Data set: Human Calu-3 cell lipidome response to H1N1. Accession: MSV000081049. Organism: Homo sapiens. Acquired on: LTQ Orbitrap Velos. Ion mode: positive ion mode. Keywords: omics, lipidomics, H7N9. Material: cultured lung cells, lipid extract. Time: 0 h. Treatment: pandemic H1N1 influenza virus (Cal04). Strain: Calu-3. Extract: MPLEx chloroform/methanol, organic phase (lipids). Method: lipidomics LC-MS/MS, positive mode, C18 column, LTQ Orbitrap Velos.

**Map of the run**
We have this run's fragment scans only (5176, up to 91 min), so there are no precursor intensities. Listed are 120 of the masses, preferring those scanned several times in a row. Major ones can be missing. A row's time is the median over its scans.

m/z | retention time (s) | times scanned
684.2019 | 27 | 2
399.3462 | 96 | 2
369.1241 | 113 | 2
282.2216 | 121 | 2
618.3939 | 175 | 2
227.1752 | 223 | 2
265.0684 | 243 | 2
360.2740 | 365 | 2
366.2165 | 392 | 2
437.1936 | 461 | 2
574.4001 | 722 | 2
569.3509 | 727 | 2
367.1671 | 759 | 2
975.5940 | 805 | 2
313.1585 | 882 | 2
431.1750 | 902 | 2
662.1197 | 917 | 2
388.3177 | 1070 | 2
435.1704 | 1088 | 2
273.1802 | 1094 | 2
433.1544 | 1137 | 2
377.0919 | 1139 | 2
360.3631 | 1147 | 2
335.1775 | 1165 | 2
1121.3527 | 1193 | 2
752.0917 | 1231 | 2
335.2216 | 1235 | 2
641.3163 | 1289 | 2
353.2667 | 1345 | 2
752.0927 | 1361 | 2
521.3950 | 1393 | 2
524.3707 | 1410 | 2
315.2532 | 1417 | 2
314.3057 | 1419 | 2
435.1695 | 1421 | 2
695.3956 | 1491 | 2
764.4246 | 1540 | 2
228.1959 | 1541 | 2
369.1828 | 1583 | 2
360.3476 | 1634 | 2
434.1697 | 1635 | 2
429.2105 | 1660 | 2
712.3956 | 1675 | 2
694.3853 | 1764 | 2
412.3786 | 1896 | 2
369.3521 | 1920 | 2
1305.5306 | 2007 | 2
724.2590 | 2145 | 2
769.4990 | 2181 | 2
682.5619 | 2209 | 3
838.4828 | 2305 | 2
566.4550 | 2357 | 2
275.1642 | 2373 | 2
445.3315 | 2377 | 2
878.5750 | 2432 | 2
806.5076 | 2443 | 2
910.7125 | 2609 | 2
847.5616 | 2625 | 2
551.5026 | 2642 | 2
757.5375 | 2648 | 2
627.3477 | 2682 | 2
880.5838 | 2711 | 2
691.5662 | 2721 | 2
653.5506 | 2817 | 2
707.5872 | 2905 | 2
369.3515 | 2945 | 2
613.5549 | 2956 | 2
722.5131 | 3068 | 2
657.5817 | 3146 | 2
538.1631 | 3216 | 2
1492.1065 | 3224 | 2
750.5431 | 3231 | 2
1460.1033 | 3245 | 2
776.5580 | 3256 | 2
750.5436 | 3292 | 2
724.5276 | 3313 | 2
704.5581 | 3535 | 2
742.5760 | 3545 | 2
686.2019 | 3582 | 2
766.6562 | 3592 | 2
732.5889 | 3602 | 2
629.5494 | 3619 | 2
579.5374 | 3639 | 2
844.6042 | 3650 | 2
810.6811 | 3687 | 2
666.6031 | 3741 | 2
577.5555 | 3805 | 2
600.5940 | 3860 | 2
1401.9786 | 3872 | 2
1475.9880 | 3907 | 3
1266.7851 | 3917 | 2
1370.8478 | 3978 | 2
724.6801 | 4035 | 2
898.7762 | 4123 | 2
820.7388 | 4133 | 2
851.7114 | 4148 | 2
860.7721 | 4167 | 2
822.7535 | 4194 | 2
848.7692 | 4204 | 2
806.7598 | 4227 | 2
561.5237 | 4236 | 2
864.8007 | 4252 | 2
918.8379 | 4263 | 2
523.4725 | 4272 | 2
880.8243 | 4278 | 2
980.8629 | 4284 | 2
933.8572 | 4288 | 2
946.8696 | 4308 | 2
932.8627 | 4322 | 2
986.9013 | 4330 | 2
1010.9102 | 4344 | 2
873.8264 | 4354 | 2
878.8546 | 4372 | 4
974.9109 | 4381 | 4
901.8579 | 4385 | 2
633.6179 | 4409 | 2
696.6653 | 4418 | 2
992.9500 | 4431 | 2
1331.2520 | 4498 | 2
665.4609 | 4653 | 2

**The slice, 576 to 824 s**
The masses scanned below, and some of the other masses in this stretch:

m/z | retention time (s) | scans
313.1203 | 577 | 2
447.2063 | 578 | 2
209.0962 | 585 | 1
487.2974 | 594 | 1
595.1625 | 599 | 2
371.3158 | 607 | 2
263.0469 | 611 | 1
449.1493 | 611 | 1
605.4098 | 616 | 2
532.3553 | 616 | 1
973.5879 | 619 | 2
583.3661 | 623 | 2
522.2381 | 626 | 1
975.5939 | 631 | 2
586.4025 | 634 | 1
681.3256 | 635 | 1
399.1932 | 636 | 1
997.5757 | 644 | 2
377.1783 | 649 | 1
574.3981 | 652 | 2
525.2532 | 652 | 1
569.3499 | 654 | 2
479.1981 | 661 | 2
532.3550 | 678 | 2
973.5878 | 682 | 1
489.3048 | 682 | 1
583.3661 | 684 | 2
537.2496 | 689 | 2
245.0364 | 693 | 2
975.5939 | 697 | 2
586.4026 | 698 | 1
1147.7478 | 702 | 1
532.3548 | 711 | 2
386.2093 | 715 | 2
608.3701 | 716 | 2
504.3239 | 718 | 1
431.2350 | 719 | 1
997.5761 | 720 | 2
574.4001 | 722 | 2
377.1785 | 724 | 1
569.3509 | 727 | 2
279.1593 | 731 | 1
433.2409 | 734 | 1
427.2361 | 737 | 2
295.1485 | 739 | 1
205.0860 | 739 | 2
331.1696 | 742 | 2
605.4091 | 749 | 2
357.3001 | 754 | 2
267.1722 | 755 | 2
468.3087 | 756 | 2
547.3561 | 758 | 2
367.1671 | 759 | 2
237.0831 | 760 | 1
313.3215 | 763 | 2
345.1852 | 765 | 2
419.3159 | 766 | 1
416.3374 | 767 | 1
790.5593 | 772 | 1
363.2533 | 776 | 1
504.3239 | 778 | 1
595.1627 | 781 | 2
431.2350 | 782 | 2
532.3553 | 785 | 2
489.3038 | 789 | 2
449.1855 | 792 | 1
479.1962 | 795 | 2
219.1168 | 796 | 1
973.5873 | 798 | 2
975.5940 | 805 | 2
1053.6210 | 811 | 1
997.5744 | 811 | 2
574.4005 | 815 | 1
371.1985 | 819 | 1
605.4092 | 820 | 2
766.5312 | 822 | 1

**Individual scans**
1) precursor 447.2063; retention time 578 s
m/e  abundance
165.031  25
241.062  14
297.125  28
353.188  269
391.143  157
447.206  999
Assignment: Losses from the precursor: C4H8 to 391.143. Candidate ion formulas, none certain: C21H37O6P2+ 0.40. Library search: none.

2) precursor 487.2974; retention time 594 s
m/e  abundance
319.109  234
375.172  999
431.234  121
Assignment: Ion C29H44O4P+, likely [M+H]+ of C29H43O4P; structure open. Estimated probability 0.77. Likely class: Organic phosphoric acids and derivatives.
Peak assignments: 319.109 C17H20O4P+ (C12H24 lost) | 375.172 C21H28O4P+ (C8H16 lost) | 431.234 C25H36O4P+ (C4H8 lost)
Possible structures for C29H43O4P [M+H]+ (probability): CC(C)(C)c1cc2c(c(C(C)(C)C)c1)OP(=O)(O)Oc1c(cc(C(C)(C)C)cc1C(C)(C)C)C2: 0.32 | none of these: 0.68

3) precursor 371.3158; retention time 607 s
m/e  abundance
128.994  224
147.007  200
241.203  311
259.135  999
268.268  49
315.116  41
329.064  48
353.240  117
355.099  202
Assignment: Composition C22H43O4+; not identified further. A better scan would help confirm this. Some main peaks are unassigned, so the spectrum may be mixed.

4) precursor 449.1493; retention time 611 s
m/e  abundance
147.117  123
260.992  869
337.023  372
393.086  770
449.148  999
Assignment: Losses from the precursor: C4H8 to 393.086. Candidate ion formulas, none certain: C20H25N4O6S+ 0.61. If right, neutral C20H24N4O6S, [M+H]+. If C20H25N4O6S+: peaks explained: 393.086 C16H17N4O6S+, 337.023 C12H9N4O6S+, 260.992 C6H5N4O6S+, 147.117 C11H15+. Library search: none.

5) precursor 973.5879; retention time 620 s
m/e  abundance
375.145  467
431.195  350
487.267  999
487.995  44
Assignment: Best ion formula, uncertain: C58H87O8P2+. A better scan would help confirm this. Estimated probability 0.82.
Peak assignments: 431.195 C17H37O8P2+

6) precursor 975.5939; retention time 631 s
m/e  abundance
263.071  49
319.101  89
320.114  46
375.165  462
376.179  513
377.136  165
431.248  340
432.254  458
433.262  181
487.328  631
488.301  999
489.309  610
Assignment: Best ion formula, uncertain: C58H87O8P2+. What was isolated is the M+2 isotope of that ion. Estimated probability 0.70.

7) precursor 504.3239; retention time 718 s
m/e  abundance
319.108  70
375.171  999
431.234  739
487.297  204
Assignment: Best ion formula, uncertain: C29H47NO4P+. Estimated probability 0.59.
Peak assignments: 319.108 C17H20O4P+ (C12H27N lost) | 375.171 C21H28O4P+ (C8H19N lost) | 431.234 C25H36O4P+ (C4H11N lost) | 487.297 C29H44O4P+ (NH3 lost)
Possible structures for C29H43O4P [M+NH4]+ (probability): CC(C)(C)c1cc2c(c(C(C)(C)C)c1)OP(=O)(O)Oc1c(cc(C(C)(C)C)cc1C(C)(C)C)C2: 0.38 | none of these: 0.62

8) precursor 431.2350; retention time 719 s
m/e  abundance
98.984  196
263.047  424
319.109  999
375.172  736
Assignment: Losses from the precursor: C4H8 to 375.172. Candidate ion formulas, none certain: C25H36O4P+ 0.47. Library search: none.

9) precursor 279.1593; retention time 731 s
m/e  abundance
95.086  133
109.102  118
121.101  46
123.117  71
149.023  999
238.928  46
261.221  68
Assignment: Ion C16H23O4+, likely [M+H]+ of C16H22O4; structure open. Estimated probability 0.94. Likely class: Benzene and substituted derivatives.
Peak assignments: 95.086 C7H11+ (C9H12O4 lost) | 109.102 C8H13+ (C8H10O4 lost) | 121.101 C9H13+ (C7H10O4 lost) | 123.117 C9H15+ (C7H8O4 lost) | 149.023 C8H5O3+ (C8H18O lost)

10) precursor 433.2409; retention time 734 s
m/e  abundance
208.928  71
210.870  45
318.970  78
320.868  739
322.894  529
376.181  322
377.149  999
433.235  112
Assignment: Best ion formula, uncertain: C28H34ClN2+. A better scan would help confirm this. Some main peaks are unassigned, so the spectrum may be mixed.

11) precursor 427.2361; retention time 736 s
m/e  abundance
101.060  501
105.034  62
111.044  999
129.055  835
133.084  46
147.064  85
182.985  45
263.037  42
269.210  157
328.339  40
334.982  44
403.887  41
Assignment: Low-mass fragments fit 129.055 C6H9O3+, 111.044 C6H7O2+, 101.060 C5H9O2+. Formula: undetermined. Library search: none.

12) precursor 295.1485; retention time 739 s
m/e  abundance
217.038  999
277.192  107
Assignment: Best ion formula, uncertain: C23H19+. A better scan would help confirm this. Some main peaks are unassigned, so the spectrum may be mixed.

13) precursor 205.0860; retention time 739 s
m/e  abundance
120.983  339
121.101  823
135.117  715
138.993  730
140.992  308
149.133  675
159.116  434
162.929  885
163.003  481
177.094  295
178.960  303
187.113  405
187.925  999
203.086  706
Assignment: Best ion formula, uncertain: C12H13O3+. This spectrum alone may not be enough to confirm it.

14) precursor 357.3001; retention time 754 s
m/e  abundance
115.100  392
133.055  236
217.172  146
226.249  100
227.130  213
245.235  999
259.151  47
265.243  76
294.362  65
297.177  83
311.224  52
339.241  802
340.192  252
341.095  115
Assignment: Best ion formula, uncertain: C21H41O4+. A better scan would help confirm this. Some main peaks are unassigned, so the spectrum may be mixed.

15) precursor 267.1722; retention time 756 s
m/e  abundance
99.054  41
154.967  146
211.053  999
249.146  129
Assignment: Composition C12H28O4P+; not identified further. A better scan would help confirm this. Some main peaks are unassigned, so the spectrum may be mixed.

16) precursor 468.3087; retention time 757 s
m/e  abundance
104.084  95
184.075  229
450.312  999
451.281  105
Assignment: Composition C22H47NO7P+; not identified further. A better scan would help confirm this. Some main peaks are unassigned, so the spectrum may be mixed.

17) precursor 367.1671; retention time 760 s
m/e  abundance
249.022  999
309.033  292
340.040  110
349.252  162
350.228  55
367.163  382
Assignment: Best ion formula, uncertain: C24H24NaO2+. Another ion of the same compound would help confirm this. Some main peaks are unassigned, so the spectrum may be mixed.

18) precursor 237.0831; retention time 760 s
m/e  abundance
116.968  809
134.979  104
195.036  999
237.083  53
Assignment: Likely inorganic or metal-containing ion. Estimated probability 0.93.

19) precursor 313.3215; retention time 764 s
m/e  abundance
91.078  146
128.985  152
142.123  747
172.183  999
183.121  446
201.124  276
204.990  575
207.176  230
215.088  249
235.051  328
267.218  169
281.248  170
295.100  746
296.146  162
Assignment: Best ion formula, uncertain: C19H41N2O+.

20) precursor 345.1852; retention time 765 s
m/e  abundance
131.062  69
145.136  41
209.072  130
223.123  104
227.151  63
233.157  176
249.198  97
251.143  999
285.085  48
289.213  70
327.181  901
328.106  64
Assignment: Best ion formula, uncertain: C24H25O2+. A better scan would help confirm this. Some main peaks are unassigned, so the spectrum may be mixed.

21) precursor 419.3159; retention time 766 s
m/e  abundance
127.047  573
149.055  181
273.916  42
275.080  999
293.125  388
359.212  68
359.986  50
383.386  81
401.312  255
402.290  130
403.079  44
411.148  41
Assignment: Composition C26H43O4+; not identified further. A better scan would help confirm this. Some main peaks are unassigned, so the spectrum may be mixed.

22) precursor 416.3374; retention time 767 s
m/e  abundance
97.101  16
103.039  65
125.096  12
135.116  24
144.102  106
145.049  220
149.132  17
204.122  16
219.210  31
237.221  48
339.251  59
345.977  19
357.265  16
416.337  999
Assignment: Likely the lipid CAR 16:0;O (C23H45NO5, [M+H]+). Estimated probability 0.79.
Peak assignments: 97.101 C7H13+ | 103.039 C4H7O3+ | 125.096 C8H13O+ | 135.116 C10H15+ | 144.102 C7H14NO2+ | 145.049 C6H9O4+ | 149.132 C11H17+ | 204.122 C9H18NO4+ | 219.210 C16H27+ | 237.221 C16H29O+ (C7H17NO4 lost) | 339.251 C20H35O4+ | 357.265 C20H37O5+ (C3H9N lost) | 416.337 C23H46NO5+ precursor

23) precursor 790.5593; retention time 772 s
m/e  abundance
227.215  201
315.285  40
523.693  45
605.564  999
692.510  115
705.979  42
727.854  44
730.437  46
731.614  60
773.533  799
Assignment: Best ion formula, uncertain: C42H81NO10P+. A better scan would help confirm this. Estimated probability 0.73.
Peak assignments: 605.564 C36H78O4P+ (C6H3NO6 lost) | 773.533 C42H78O10P+ (NH3 lost)

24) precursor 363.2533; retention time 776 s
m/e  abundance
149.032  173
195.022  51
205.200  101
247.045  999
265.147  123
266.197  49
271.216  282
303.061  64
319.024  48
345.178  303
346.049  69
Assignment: Best ion formula, uncertain: C22H35O4+. A better scan would help confirm this. Some main peaks are unassigned, so the spectrum may be mixed.

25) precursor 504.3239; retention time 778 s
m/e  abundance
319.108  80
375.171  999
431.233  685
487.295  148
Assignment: Best ion formula, uncertain: C29H47NO4P+. Estimated probability 0.59.
Peak assignments: 319.108 C17H20O4P+ (C12H27N lost) | 375.171 C21H28O4P+ (C8H19N lost) | 431.233 C25H36O4P+ (C4H11N lost) | 487.295 C29H44O4P+ (NH3 lost)
Possible structures for C29H43O4P [M+NH4]+ (probability): CC(C)(C)c1cc2c(c(C(C)(C)C)c1)OP(=O)(O)Oc1c(cc(C(C)(C)C)cc1C(C)(C)C)C2: 0.38 | none of these: 0.62

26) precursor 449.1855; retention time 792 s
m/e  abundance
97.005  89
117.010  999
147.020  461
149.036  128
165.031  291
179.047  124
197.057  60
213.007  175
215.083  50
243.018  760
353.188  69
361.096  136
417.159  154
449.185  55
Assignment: Best ion formula, uncertain: C20H35O7P2+. Estimated probability 0.58.
Peak assignments: 97.005 CH6O3P+ | 147.020 C5H8O3P+ | 149.036 C5H10O3P+ | 165.031 C5H10O4P+ | 179.047 C6H12O4P+ | 213.007 C5H11O5P2+ | 215.083 C10H16O3P+ | 243.018 C6H13O6P2+ | 353.188 C19H30O4P+ (CH5O3P lost) | 361.096 C15H23O6P2+ (C5H12O lost) | 417.159 C19H31O6P2+ (CH4O lost) | 449.185 C20H35O7P2+ precursor

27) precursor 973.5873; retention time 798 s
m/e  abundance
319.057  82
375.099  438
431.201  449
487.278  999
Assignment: Best ion formula, uncertain: C58H87O8P2+. A better scan would help confirm this. Estimated probability 0.82.
Peak assignments: 431.201 C31H27O2+

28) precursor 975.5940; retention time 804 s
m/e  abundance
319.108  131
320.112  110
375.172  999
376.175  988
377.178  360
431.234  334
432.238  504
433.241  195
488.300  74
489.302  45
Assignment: Best ion formula, uncertain: C58H87O8P2+. What was isolated is the M+2 isotope of that ion. Estimated probability 0.78.

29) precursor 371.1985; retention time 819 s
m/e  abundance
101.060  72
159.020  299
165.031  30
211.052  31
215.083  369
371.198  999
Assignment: Likely metal adduct ion. Estimated probability 0.51.

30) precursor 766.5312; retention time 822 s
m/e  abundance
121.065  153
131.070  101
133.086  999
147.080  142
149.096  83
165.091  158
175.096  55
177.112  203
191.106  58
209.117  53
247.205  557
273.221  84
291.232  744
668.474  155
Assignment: Tentatively CCCCCCCCCc1ccc(OCCOCCOCCOCCOCCOCCOCCOCCOCCOCCOCCOCCO)cc1 or a related isomer (C39H72O13, [M+NH4]+). Estimated probability 0.53.
Peak assignments: 121.065 C8H9O+ | 131.070 C6H11O3+ | 133.086 C6H13O3+ | 147.080 C10H11O+ | 149.096 C10H13O+ | 165.091 C10H13O2+ | 175.096 C8H15O4+ | 177.112 C8H17O4+ | 191.106 C12H15O2+ | 209.117 C12H17O3+ | 247.205 C17H27O+ | 273.221 C19H29O+ | 291.232 C19H31O2+ | 668.474 C37H66NO9+
Possible structures for C39H72O13 [M+NH4]+ (probability): CCCCCCCCCc1ccc(OCCOCCOCCOCCOCCOCCOCCOCCOCCOCCOCCOCCO)cc1: 0.36 | CCC(C)CCC(CC)c1ccc(OCCOCCOCCOCCOCCOCCOCCOCCOCCOCCOCCOCCO)cc1: 0.04 | CCCCCCC(C)(C)c1ccc(OCCOCCOCCOCCOCCOCCOCCOCCOCCOCCOCCOCCO)cc1: 0.03 | none of these: 0.57

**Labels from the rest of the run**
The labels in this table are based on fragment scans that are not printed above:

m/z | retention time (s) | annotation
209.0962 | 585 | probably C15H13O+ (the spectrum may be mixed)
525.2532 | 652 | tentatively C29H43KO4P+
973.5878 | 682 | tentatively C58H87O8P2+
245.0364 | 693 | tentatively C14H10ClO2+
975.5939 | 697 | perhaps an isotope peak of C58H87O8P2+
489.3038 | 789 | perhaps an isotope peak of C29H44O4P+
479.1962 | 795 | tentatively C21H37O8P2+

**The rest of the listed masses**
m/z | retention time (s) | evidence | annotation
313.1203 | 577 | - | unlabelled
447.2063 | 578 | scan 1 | unlabelled
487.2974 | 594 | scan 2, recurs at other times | probably C29H43O4P [M+H]+ (perhaps background, or a peak's tail)
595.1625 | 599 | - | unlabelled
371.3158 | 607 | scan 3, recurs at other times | probably C22H43O4+ (the spectrum may be mixed) (perhaps background, or a peak's tail)
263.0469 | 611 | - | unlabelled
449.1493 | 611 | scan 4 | unlabelled
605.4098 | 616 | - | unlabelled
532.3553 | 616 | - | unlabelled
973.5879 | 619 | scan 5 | tentatively C58H87O8P2+
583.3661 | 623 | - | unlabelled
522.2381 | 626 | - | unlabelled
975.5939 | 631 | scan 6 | perhaps an isotope peak of C58H87O8P2+
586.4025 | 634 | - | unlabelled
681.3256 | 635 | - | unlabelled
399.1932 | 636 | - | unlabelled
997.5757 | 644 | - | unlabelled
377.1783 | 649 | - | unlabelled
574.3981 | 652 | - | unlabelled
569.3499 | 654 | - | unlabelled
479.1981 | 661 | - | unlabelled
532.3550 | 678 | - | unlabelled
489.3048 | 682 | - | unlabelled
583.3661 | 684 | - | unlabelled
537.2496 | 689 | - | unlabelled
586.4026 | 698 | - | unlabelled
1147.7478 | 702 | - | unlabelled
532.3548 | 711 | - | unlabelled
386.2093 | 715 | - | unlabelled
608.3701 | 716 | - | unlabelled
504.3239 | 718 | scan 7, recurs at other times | tentatively C29H47NO4P+ (perhaps background, or a peak's tail)
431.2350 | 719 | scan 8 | unlabelled
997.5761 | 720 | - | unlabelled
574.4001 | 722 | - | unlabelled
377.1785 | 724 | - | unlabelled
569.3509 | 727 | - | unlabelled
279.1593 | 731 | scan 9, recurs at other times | probably C16H22O4 [M+H]+ (perhaps background, or a peak's tail)
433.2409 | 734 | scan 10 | tentatively C28H34ClN2+ (the spectrum may be mixed)
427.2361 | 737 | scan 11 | unlabelled
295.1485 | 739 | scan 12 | tentatively C23H19+ (the spectrum may be mixed)
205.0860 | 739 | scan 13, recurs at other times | tentatively C12H13O3+ (perhaps background, or a peak's tail)
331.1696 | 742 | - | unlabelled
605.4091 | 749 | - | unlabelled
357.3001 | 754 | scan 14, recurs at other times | tentatively C21H41O4+ (the spectrum may be mixed) (perhaps background, or a peak's tail)
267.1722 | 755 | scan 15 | probably C12H28O4P+ (the spectrum may be mixed)
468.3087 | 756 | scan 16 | probably C22H47NO7P+ (the spectrum may be mixed)
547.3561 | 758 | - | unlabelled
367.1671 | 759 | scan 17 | tentatively C24H24NaO2+ (the spectrum may be mixed)
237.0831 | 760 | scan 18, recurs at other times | probably an inorganic or metal-containing ion (perhaps background, or a peak's tail)
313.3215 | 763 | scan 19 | tentatively C19H41N2O+
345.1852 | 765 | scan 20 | tentatively C24H25O2+ (the spectrum may be mixed)
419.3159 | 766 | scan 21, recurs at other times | probably C26H43O4+ (the spectrum may be mixed) (perhaps background, or a peak's tail)
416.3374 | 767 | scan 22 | likely CAR 16:0;O, C23H45NO5 [M+H]+
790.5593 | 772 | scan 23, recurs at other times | tentatively C42H81NO10P+ (perhaps background, or a peak's tail)
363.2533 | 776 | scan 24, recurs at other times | tentatively C22H35O4+ (the spectrum may be mixed) (perhaps background, or a peak's tail)
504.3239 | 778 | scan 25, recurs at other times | tentatively C29H47NO4P+ (perhaps background, or a peak's tail)
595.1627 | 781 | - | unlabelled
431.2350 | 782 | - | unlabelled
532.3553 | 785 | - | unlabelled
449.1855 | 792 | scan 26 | tentatively C20H35O7P2+
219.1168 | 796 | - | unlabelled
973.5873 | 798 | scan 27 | tentatively C58H87O8P2+
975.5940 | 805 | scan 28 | perhaps an isotope peak of C58H87O8P2+
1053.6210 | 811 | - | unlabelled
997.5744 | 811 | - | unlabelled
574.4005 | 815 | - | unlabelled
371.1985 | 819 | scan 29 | probably a metal adduct ion
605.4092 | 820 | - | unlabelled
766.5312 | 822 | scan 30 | tentatively CCCCCCCCCc1ccc(OCCOCCOCCOCCOCCOCCOCCOCCOCCOCCOCCOCCO)cc1 or an isomer, C39H72O13 [M+NH4]+, usually a lab contaminant